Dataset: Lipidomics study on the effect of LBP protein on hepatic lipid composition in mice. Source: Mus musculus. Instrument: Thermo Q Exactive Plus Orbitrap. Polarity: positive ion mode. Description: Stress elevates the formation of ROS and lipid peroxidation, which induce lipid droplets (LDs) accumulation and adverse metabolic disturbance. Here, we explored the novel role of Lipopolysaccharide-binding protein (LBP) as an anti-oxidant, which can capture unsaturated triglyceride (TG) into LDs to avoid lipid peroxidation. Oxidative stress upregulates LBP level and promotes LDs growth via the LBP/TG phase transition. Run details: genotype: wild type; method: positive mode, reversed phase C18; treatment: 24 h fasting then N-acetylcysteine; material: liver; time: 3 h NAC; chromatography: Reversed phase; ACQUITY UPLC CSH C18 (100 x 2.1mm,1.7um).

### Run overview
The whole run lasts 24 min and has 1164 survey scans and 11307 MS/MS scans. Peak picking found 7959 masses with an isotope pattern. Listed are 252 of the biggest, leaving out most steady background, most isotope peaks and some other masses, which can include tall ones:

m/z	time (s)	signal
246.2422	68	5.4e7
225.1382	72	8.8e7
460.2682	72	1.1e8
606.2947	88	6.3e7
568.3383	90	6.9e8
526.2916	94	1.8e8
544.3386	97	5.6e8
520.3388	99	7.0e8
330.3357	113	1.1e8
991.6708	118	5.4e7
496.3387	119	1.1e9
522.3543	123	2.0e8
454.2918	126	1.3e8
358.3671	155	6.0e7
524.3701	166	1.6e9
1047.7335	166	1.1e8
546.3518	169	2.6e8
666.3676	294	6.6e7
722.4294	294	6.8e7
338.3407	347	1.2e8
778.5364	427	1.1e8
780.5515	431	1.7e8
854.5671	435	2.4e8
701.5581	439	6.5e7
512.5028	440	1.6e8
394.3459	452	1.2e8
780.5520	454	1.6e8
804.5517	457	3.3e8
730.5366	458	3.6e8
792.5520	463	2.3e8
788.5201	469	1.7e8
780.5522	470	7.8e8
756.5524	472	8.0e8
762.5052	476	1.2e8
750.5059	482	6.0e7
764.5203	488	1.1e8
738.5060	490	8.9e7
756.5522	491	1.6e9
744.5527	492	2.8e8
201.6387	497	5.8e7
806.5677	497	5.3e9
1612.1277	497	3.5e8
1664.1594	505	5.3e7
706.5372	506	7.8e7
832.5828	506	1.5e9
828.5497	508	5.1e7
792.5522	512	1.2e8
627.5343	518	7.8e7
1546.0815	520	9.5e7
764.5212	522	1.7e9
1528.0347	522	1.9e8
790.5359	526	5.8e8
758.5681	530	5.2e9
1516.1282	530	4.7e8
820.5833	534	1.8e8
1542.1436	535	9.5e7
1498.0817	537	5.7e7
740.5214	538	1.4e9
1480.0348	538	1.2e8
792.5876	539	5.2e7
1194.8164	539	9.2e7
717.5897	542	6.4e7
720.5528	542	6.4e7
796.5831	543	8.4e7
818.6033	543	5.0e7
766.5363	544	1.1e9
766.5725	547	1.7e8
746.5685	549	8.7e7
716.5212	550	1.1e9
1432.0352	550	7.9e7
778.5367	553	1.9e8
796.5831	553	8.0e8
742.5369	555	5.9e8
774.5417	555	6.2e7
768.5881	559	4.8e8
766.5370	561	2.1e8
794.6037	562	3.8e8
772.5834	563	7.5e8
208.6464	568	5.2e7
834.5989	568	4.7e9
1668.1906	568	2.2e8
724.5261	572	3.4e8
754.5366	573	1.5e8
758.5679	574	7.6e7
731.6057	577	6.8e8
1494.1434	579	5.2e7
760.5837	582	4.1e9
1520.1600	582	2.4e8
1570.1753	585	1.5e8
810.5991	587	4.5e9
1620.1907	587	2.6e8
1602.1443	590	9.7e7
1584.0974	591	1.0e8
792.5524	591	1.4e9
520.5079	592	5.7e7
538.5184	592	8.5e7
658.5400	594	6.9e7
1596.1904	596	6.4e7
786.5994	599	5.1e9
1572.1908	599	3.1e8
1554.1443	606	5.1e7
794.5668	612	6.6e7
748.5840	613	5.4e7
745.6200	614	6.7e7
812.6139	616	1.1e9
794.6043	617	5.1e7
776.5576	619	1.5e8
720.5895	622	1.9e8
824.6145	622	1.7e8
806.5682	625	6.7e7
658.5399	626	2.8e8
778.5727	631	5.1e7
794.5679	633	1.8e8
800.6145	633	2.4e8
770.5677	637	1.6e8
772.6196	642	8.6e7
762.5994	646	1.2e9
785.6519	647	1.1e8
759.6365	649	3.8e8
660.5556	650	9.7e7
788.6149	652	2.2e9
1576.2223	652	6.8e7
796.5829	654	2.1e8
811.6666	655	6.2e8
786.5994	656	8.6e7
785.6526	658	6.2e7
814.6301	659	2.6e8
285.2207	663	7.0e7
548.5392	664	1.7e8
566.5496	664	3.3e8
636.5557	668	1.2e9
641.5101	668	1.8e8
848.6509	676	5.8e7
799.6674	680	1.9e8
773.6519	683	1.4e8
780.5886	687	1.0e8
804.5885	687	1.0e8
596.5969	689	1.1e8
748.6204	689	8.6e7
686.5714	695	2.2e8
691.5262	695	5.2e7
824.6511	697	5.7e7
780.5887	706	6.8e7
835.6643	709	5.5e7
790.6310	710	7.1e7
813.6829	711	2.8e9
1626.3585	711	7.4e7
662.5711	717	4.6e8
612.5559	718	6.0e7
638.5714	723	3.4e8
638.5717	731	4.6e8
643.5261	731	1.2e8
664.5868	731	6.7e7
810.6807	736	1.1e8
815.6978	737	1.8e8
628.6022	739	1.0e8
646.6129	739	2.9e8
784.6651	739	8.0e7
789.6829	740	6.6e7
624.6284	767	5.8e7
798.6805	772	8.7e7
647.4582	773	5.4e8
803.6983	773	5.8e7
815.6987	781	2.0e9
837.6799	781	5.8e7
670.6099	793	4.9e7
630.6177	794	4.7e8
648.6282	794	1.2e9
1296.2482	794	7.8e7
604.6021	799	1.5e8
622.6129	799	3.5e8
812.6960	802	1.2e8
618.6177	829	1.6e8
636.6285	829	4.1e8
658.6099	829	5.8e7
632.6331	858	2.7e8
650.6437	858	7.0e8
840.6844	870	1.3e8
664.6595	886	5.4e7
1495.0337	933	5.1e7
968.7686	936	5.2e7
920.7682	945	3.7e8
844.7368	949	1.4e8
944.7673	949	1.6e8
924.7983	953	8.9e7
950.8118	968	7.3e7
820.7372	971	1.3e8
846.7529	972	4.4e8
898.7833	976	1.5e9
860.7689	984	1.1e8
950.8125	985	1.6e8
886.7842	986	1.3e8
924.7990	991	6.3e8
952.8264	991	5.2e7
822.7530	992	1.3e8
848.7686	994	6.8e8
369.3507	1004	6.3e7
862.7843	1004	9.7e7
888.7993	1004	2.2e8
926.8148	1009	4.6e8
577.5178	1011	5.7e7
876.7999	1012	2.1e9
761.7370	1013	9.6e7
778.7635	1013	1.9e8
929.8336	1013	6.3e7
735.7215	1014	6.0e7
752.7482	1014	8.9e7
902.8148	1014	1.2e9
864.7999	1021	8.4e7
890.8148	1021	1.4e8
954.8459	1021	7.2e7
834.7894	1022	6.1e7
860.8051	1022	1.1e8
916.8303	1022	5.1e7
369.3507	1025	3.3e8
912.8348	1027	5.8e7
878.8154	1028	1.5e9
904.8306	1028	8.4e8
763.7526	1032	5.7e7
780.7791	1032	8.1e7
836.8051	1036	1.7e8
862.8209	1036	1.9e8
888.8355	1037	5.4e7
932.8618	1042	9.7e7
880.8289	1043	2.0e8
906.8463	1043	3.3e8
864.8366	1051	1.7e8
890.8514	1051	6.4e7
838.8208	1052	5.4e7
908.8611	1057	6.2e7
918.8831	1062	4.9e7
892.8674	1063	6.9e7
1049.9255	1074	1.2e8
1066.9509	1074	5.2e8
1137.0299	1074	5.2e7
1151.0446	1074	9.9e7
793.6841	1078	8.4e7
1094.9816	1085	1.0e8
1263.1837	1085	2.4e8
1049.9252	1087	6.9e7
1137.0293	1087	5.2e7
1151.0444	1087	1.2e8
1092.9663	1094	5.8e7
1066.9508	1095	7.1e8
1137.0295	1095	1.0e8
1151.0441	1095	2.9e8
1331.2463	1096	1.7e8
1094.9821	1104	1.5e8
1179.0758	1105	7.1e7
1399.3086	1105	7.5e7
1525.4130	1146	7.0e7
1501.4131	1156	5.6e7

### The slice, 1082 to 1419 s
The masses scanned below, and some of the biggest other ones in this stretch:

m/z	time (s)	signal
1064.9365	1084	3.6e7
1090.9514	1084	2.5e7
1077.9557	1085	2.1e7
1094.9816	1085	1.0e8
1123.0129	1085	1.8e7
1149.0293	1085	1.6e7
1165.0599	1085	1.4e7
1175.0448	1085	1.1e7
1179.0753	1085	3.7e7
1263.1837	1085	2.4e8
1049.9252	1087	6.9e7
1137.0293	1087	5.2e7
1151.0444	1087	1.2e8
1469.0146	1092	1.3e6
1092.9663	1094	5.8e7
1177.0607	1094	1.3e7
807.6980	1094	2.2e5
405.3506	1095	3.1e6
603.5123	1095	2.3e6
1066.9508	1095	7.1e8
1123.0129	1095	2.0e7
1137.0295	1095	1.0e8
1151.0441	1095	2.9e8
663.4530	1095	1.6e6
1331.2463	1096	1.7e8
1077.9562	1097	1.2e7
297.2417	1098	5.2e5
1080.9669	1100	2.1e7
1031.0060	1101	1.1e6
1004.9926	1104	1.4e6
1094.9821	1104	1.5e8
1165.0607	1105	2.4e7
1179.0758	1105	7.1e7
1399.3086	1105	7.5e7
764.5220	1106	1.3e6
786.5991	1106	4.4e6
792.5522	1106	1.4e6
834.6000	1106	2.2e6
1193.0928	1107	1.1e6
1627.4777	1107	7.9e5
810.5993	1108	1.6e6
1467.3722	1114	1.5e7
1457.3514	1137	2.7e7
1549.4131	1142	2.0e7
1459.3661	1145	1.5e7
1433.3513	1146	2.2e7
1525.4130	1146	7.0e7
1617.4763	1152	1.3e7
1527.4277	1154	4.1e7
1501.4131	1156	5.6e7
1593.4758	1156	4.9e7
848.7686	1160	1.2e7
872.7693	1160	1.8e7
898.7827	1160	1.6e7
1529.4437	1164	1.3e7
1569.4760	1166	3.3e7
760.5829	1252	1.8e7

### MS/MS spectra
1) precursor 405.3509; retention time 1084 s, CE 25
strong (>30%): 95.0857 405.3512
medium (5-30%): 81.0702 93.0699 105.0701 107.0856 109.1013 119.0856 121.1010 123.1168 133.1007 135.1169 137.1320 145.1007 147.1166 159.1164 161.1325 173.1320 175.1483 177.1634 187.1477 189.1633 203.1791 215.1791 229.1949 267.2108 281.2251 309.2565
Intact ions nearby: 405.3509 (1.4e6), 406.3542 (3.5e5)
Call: Composition C30H45+; not identified further. Estimated probability 0.91.
Annotated peaks: 81.0702 C6H9+ | 93.0699 C7H9+ | 95.0857 C7H11+ | 105.0701 C8H9+ | 107.0856 C8H11+ | 109.1013 C8H13+ | 119.0856 C9H11+ | 121.1010 C9H13+ | 123.1168 C9H15+ | 133.1007 C10H13+ | 135.1169 C10H15+ | 137.1320 C10H17+ | 145.1007 C11H13+ | 147.1166 C11H15+ | 159.1164 C12H15+ | 161.1325 C12H17+ | 173.1320 C13H17+ | 175.1483 C13H19+ | 177.1634 C13H21+ | 187.1477 C14H19+ | 189.1633 C14H21+ | 203.1791 C15H23+ | 215.1791 C16H23+ | 229.1949 C17H25+ | 267.2108 C20H27+ | 405.3512 C30H45+ precursor

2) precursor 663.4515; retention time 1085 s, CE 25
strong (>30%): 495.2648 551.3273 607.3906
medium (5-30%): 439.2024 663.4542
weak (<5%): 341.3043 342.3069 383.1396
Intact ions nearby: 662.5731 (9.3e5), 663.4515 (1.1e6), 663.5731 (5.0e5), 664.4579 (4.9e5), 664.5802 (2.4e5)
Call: Tris(2,4-di-tert-butylphenyl)phosphate, C42H63O4P, [M+H]+, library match (level 2). SMILES CC(C)(C)c1ccc(OP(=O)(Oc2ccc(C(C)(C)C)cc2C(C)(C)C)Oc2ccc(C(C)(C)C)cc2C(C)(C)C)c(C(C)(C)C)c1.
Annotated peaks: 383.1396 C22H24O4P+ | 439.2024 C26H32O4P+ | 495.2648 C30H40O4P+ | 551.3273 C34H48O4P+ | 607.3906 C38H56O4P+ | 663.4542 C42H64O4P+ precursor

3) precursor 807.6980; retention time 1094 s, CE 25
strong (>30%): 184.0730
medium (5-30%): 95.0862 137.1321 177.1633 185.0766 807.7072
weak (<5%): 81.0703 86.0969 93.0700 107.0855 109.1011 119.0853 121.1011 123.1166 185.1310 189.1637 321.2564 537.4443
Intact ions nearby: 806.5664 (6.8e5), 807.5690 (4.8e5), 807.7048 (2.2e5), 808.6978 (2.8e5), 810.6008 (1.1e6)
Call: Fragments with one fitting formula: 137.1321 C10H17+, 95.0862 C7H11+. The spectrum may be mixed.

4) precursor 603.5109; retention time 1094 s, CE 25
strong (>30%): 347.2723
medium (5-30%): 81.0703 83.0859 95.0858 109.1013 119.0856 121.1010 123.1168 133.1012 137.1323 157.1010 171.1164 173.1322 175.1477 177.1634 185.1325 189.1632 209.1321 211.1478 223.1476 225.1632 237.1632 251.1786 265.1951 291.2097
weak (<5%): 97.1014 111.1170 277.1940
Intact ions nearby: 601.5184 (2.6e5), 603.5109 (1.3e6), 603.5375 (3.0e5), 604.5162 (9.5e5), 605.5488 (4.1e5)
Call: Candidate ion formulas, none certain: C42H67O2+, score 0.64; C35H72O5P+, score 0.17; C40H68NaO2+, score 0.14. Assuming C42H67O2+: peaks explained: 347.2723 C26H35+, 265.1951 C20H25+, 237.1632 C18H21+, 225.1632 C17H21+, 223.1476 C17H19+, 211.1478 C16H19+, 209.1321 C16H17+, 189.1632 C14H21+, 185.1325 C14H17+, 177.1634 C13H21+, 175.1477 C13H19+, 173.1322 C13H17+, 171.1164 C13H15+, 157.1010 C12H13+, 137.1323 C10H17+, 133.1012 C10H13+, 123.1168 C9H15+, 121.1010 C9H13+, 119.0856 C9H11+, 111.1170 C8H15+, 109.1013 C8H13+, 97.1014 C7H13+, 95.0858 C7H11+, 83.0859 C6H11+, 81.0703 C6H9+.

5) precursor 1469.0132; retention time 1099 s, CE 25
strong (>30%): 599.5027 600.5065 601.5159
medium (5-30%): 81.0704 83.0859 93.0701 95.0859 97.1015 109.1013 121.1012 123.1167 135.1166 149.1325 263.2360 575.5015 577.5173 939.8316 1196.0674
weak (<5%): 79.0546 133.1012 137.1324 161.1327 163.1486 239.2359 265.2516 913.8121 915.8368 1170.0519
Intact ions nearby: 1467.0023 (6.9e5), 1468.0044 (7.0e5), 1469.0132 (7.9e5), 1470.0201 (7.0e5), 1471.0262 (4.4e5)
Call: Composition C81H148NO17P2+; not identified further. Much of the strong signal is not assigned to this ion.

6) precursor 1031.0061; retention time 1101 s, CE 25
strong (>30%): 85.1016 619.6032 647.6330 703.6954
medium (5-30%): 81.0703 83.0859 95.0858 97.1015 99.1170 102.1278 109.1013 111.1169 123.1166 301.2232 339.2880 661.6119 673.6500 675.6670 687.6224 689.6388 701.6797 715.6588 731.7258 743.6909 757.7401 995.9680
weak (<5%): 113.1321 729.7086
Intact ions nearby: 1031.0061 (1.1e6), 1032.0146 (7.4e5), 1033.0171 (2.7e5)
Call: Ion formula probably C67H132NO5+.
Annotated peaks: 81.0703 C6H9+ | 83.0859 C6H11+ | 85.1016 C6H13+ | 95.0858 C7H11+ | 97.1015 C7H13+ | 99.1170 C7H15+ | 109.1013 C8H13+ | 111.1169 C8H15+ | 113.1321 C8H17+ | 123.1166 C9H15+ | 619.6032 C41H79O3+ | 647.6330 C43H83O3+ | 661.6119 C43H81O4+ | 673.6500 C45H85O3+ | 675.6670 C45H87O3+ | 701.6797 C47H89O3+ | 703.6954 C47H91O3+ | 731.7258 C49H95O3+

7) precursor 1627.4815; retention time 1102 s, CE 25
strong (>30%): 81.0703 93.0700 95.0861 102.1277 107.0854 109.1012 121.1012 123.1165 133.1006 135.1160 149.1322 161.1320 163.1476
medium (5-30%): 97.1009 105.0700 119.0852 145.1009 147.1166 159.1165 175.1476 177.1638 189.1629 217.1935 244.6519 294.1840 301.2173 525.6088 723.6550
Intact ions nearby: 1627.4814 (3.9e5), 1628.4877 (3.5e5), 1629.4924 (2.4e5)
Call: Ion formula probably C102H196NO12+.
Annotated peaks: 81.0703 C6H9+ | 93.0700 C7H9+ | 95.0861 C7H11+ | 97.1009 C7H13+ | 102.1277 C6H16N+ | 105.0700 C8H9+ | 107.0854 C8H11+ | 109.1012 C8H13+ | 119.0852 C9H11+ | 121.1012 C9H13+ | 123.1165 C9H15+ | 133.1006 C10H13+ | 145.1009 C11H13+ | 147.1166 C11H15+ | 149.1322 C11H17+ | 159.1165 C12H15+ | 161.1320 C12H17+ | 163.1476 C12H19+ | 175.1476 C13H19+ | 177.1638 C13H21+ | 294.1840 C17H26O4+• | 301.2173 C20H29O2+

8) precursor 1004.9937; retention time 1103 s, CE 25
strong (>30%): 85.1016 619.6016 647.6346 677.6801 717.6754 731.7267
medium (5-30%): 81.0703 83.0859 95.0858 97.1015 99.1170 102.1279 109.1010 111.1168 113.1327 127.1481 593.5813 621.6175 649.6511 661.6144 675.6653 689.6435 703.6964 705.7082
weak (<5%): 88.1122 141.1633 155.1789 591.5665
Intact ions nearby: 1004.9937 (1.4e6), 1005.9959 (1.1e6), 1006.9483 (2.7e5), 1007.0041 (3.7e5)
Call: Ion formula probably C65H130NO5+.
Annotated peaks: 81.0703 C6H9+ | 83.0859 C6H11+ | 85.1016 C6H13+ | 95.0858 C7H11+ | 97.1015 C7H13+ | 99.1170 C7H15+ | 109.1010 C8H13+ | 111.1168 C8H15+ | 113.1327 C8H17+ | 127.1481 C9H19+ | 141.1633 C10H21+ | 155.1789 C11H23+ | 619.6016 C41H79O3+ | 621.6175 C41H81O3+ | 647.6346 C43H83O3+ | 649.6511 C43H85O3+ | 675.6653 C45H87O3+ | 677.6801 C45H89O3+ | 703.6964 C47H91O3+ | 731.7267 C49H95O3+

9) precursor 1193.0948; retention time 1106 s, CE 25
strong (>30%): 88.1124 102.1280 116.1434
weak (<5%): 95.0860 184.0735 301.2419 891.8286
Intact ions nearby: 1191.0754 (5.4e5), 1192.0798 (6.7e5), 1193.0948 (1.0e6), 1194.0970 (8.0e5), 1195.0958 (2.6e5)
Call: Fragments with one fitting formula: 116.1434 C7H18N+, 102.1280 C6H16N+, 88.1124 C5H14N+.

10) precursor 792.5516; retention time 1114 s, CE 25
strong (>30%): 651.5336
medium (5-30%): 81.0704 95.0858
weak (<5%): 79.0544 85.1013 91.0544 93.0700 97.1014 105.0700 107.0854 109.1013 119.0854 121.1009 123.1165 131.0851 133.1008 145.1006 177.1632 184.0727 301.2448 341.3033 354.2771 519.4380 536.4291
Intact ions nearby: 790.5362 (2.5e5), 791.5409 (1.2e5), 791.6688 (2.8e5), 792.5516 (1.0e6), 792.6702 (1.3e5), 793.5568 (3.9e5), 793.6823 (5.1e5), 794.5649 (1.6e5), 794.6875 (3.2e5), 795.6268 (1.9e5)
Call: Level 3: PE 40:6 | C45H78NO8P | [M+H]+. Sum composition; the individual chains are not resolved.
Annotated peaks: 81.0704 C6H9+ | 95.0858 C7H11+ | 109.1013 C8H13+

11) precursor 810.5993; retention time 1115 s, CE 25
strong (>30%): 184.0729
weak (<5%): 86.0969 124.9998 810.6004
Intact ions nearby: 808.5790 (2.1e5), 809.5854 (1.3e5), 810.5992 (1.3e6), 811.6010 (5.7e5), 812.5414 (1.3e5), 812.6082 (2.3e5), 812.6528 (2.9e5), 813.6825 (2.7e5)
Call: Likely formula C46H84NO8P ([M+H]+, ion C46H85NO8P+). Estimated probability 1.00. Likely class: Glycerophospholipids.
Annotated peaks: 86.0969 C5H12N+ | 184.0729 C5H15NO4P+ | 810.6004 C46H85NO8P+ precursor

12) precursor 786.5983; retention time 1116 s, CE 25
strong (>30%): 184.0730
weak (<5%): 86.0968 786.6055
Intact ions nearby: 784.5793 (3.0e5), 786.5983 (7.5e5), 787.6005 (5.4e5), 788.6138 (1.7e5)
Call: Composition C44H85NO8P+; not identified further. Estimated probability 1.00. Likely class: Glycerophospholipids.
Annotated peaks: 184.0730 C5H15NO4P+ | 786.6055 C44H85NO8P+ precursor

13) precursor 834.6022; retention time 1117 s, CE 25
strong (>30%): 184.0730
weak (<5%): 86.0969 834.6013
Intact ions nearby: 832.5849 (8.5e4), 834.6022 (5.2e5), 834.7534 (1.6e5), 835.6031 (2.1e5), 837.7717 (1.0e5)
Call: Fragments are those of a phosphatidylcholine. Mass fits PC 40:6, C48H84NO8P, as [M+H]+.
Annotated peaks: 86.0969 C5H12N+ | 184.0730 C5H15NO4P+ | 834.6013 C48H85NO8P+ precursor

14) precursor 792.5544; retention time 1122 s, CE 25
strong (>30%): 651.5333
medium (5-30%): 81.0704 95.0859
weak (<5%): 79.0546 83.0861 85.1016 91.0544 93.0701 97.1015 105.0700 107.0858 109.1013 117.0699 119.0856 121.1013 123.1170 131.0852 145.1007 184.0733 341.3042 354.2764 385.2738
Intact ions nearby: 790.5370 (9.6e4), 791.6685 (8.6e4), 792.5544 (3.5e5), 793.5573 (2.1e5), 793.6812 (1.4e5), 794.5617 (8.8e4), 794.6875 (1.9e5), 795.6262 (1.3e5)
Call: [M+H]+ of PE 40:6, C45H78NO8P (rule-based lipid annotation).
Annotated peaks: 81.0704 C6H9+ | 91.0544 C7H7+ | 95.0859 C7H11+ | 109.1013 C8H13+ | 341.3042 C21H41O3+

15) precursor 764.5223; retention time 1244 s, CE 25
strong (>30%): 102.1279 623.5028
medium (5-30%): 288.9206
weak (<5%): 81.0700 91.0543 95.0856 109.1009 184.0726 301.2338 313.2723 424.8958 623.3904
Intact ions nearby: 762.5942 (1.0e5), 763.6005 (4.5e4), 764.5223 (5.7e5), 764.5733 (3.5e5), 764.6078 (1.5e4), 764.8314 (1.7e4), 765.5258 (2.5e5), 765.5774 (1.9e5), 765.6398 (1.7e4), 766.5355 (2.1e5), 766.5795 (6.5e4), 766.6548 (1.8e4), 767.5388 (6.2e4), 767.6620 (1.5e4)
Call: PE 38:6, C43H74NO8P, [M+H]+; phosphatidylethanolamine by its class-specific fragments.
Annotated peaks: 95.0856 C7H11+ | 102.1279 C6H16N+

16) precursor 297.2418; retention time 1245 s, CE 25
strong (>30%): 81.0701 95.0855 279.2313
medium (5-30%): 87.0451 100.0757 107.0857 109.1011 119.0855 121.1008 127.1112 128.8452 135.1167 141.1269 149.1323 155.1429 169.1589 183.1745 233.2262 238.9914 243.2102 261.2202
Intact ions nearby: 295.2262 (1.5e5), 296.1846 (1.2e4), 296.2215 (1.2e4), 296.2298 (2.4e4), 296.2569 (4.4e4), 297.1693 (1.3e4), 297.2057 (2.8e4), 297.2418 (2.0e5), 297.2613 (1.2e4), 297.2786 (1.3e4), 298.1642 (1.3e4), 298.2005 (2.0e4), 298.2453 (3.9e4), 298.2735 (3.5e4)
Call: Composition C18H33O3+; not identified further. Estimated probability 1.00.
Annotated peaks: 81.0701 C6H9+ | 87.0451 C4H7O2+ | 95.0855 C7H11+ | 107.0857 C8H11+ | 109.1011 C8H13+ | 119.0855 C9H11+ | 121.1008 C9H13+ | 127.1112 C8H15O+ | 135.1167 C10H15+ | 141.1269 C9H17O+ | 149.1323 C11H17+ | 155.1429 C10H19O+ | 169.1589 C11H21O+ | 183.1745 C12H23O+ | 233.2262 C17H29+ | 243.2102 C18H27+ | 279.2313 C18H31O2+

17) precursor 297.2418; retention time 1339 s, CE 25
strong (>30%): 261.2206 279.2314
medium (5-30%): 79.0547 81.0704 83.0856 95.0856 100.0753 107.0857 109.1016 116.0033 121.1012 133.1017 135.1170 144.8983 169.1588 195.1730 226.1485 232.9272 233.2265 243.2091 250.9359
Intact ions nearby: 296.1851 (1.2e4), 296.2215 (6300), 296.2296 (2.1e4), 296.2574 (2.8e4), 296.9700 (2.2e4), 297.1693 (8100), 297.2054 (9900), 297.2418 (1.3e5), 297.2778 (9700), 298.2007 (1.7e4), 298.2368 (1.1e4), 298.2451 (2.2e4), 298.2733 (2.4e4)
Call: Composition C18H33O3+; not identified further. Estimated probability 1.00.
Annotated peaks: 79.0547 C6H7+ | 81.0704 C6H9+ | 83.0856 C6H11+ | 95.0856 C7H11+ | 107.0857 C8H11+ | 109.1016 C8H13+ | 121.1012 C9H13+ | 133.1017 C10H13+ | 135.1170 C10H15+ | 169.1588 C11H21O+ | 233.2265 C17H29+ | 261.2206 C18H29O+ | 279.2314 C18H31O2+

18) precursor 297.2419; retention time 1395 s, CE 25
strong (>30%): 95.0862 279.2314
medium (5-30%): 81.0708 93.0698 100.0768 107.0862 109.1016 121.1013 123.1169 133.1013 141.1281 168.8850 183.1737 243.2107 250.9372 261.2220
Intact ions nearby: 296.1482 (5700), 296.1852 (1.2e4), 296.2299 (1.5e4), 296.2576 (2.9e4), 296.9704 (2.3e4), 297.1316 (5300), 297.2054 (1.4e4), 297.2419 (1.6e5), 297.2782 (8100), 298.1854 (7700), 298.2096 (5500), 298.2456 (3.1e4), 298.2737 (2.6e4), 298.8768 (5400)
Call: Composition C18H33O3+; not identified further. Estimated probability 1.00.
Annotated peaks: 81.0708 C6H9+ | 93.0698 C7H9+ | 95.0862 C7H11+ | 107.0862 C8H11+ | 109.1016 C8H13+ | 121.1013 C9H13+ | 123.1169 C9H15+ | 133.1013 C10H13+ | 141.1281 C9H17O+ | 243.2107 C18H27+ | 261.2220 C18H29O+ | 279.2314 C18H31O2+

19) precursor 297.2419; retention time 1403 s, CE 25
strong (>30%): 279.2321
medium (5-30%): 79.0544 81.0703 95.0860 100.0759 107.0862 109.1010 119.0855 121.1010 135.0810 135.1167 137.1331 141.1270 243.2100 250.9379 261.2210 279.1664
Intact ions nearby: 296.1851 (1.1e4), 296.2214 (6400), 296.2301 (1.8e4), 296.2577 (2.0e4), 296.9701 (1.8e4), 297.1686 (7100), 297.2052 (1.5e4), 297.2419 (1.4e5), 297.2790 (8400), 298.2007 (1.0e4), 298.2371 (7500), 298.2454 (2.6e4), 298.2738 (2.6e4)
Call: Composition C18H33O3+; not identified further. Estimated probability 1.00.
Annotated peaks: 79.0544 C6H7+ | 81.0703 C6H9+ | 95.0860 C7H11+ | 107.0862 C8H11+ | 109.1010 C8H13+ | 119.0855 C9H11+ | 121.1010 C9H13+ | 135.0810 C9H11O+ | 135.1167 C10H15+ | 137.1331 C10H17+ | 141.1270 C9H17O+ | 261.2210 C18H29O+ | 279.2321 C18H31O2+

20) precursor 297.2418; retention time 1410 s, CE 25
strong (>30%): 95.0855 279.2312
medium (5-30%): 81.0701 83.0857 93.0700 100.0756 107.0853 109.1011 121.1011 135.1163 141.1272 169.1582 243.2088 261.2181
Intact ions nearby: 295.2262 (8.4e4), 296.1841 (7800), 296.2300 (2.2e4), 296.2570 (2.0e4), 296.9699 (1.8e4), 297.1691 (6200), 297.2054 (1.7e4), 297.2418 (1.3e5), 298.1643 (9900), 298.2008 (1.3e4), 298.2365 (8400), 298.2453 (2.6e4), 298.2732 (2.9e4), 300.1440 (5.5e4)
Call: Composition C18H33O3+; not identified further. Estimated probability 1.00.
Annotated peaks: 81.0701 C6H9+ | 83.0857 C6H11+ | 93.0700 C7H9+ | 95.0855 C7H11+ | 107.0853 C8H11+ | 109.1011 C8H13+ | 121.1011 C9H13+ | 135.1163 C10H15+ | 141.1272 C9H17O+ | 169.1582 C11H21O+ | 279.2312 C18H31O2+

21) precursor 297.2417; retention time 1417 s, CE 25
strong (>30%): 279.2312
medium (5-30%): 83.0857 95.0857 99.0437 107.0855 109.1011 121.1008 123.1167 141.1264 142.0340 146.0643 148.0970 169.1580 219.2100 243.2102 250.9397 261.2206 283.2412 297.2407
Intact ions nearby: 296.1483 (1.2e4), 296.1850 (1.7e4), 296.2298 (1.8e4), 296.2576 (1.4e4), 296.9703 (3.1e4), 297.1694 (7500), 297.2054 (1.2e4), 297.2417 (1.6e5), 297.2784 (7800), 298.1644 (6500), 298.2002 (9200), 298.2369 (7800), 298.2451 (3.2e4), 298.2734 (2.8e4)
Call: Composition C18H33O3+; not identified further. Estimated probability 1.00.
Annotated peaks: 83.0857 C6H11+ | 95.0857 C7H11+ | 99.0437 C5H7O2+ | 107.0855 C8H11+ | 109.1011 C8H13+ | 121.1008 C9H13+ | 123.1167 C9H15+ | 243.2102 C18H27+ | 261.2206 C18H29O+ | 279.2312 C18H31O2+ | 297.2407 C18H33O3+ precursor

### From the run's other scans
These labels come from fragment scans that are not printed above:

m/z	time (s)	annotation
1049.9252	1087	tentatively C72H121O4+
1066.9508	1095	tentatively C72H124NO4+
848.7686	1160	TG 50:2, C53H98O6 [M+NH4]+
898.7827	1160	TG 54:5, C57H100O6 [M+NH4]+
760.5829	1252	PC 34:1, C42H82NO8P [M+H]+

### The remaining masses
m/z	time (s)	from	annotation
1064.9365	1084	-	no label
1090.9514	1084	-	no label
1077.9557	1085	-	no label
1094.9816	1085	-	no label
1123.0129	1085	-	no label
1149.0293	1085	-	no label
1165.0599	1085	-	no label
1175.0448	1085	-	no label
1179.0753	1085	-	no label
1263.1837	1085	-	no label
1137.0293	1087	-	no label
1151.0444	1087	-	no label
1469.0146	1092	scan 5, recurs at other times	probably C81H148NO17P2+ (the spectrum may be mixed) (perhaps background, or a peak's tail)
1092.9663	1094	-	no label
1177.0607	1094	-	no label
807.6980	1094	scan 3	no label
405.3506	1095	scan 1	C30H45+
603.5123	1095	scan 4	no label
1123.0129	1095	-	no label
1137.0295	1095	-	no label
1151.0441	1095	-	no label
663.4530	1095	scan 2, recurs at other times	putatively Tris(2,4-di-tert-butylphenyl)phosphate, C42H63O4P [M+H]+, usually a lab contaminant (perhaps background, or a peak's tail)
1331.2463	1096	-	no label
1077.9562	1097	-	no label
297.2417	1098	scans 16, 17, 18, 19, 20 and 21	C18H33O3+
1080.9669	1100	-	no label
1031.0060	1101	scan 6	tentatively C67H132NO5+
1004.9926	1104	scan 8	tentatively C65H130NO5+
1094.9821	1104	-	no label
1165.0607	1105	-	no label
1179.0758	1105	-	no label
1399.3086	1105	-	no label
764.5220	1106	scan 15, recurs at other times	PE 38:6, C43H74NO8P [M+H]+ (perhaps background, or a peak's tail)
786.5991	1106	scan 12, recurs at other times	C44H85NO8P+ (perhaps background, or a peak's tail)
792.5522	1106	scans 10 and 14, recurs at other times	PE 40:6, C45H78NO8P [M+H]+ (perhaps background, or a peak's tail)
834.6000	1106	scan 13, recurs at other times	PC 40:6, C48H84NO8P [M+H]+ (perhaps background, or a peak's tail)
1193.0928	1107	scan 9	no label
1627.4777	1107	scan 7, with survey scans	probably an isotope peak of 1625.4688, and not the ion that its scan alone suggests
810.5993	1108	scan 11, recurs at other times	probably C46H84NO8P [M+H]+ (perhaps background, or a peak's tail)
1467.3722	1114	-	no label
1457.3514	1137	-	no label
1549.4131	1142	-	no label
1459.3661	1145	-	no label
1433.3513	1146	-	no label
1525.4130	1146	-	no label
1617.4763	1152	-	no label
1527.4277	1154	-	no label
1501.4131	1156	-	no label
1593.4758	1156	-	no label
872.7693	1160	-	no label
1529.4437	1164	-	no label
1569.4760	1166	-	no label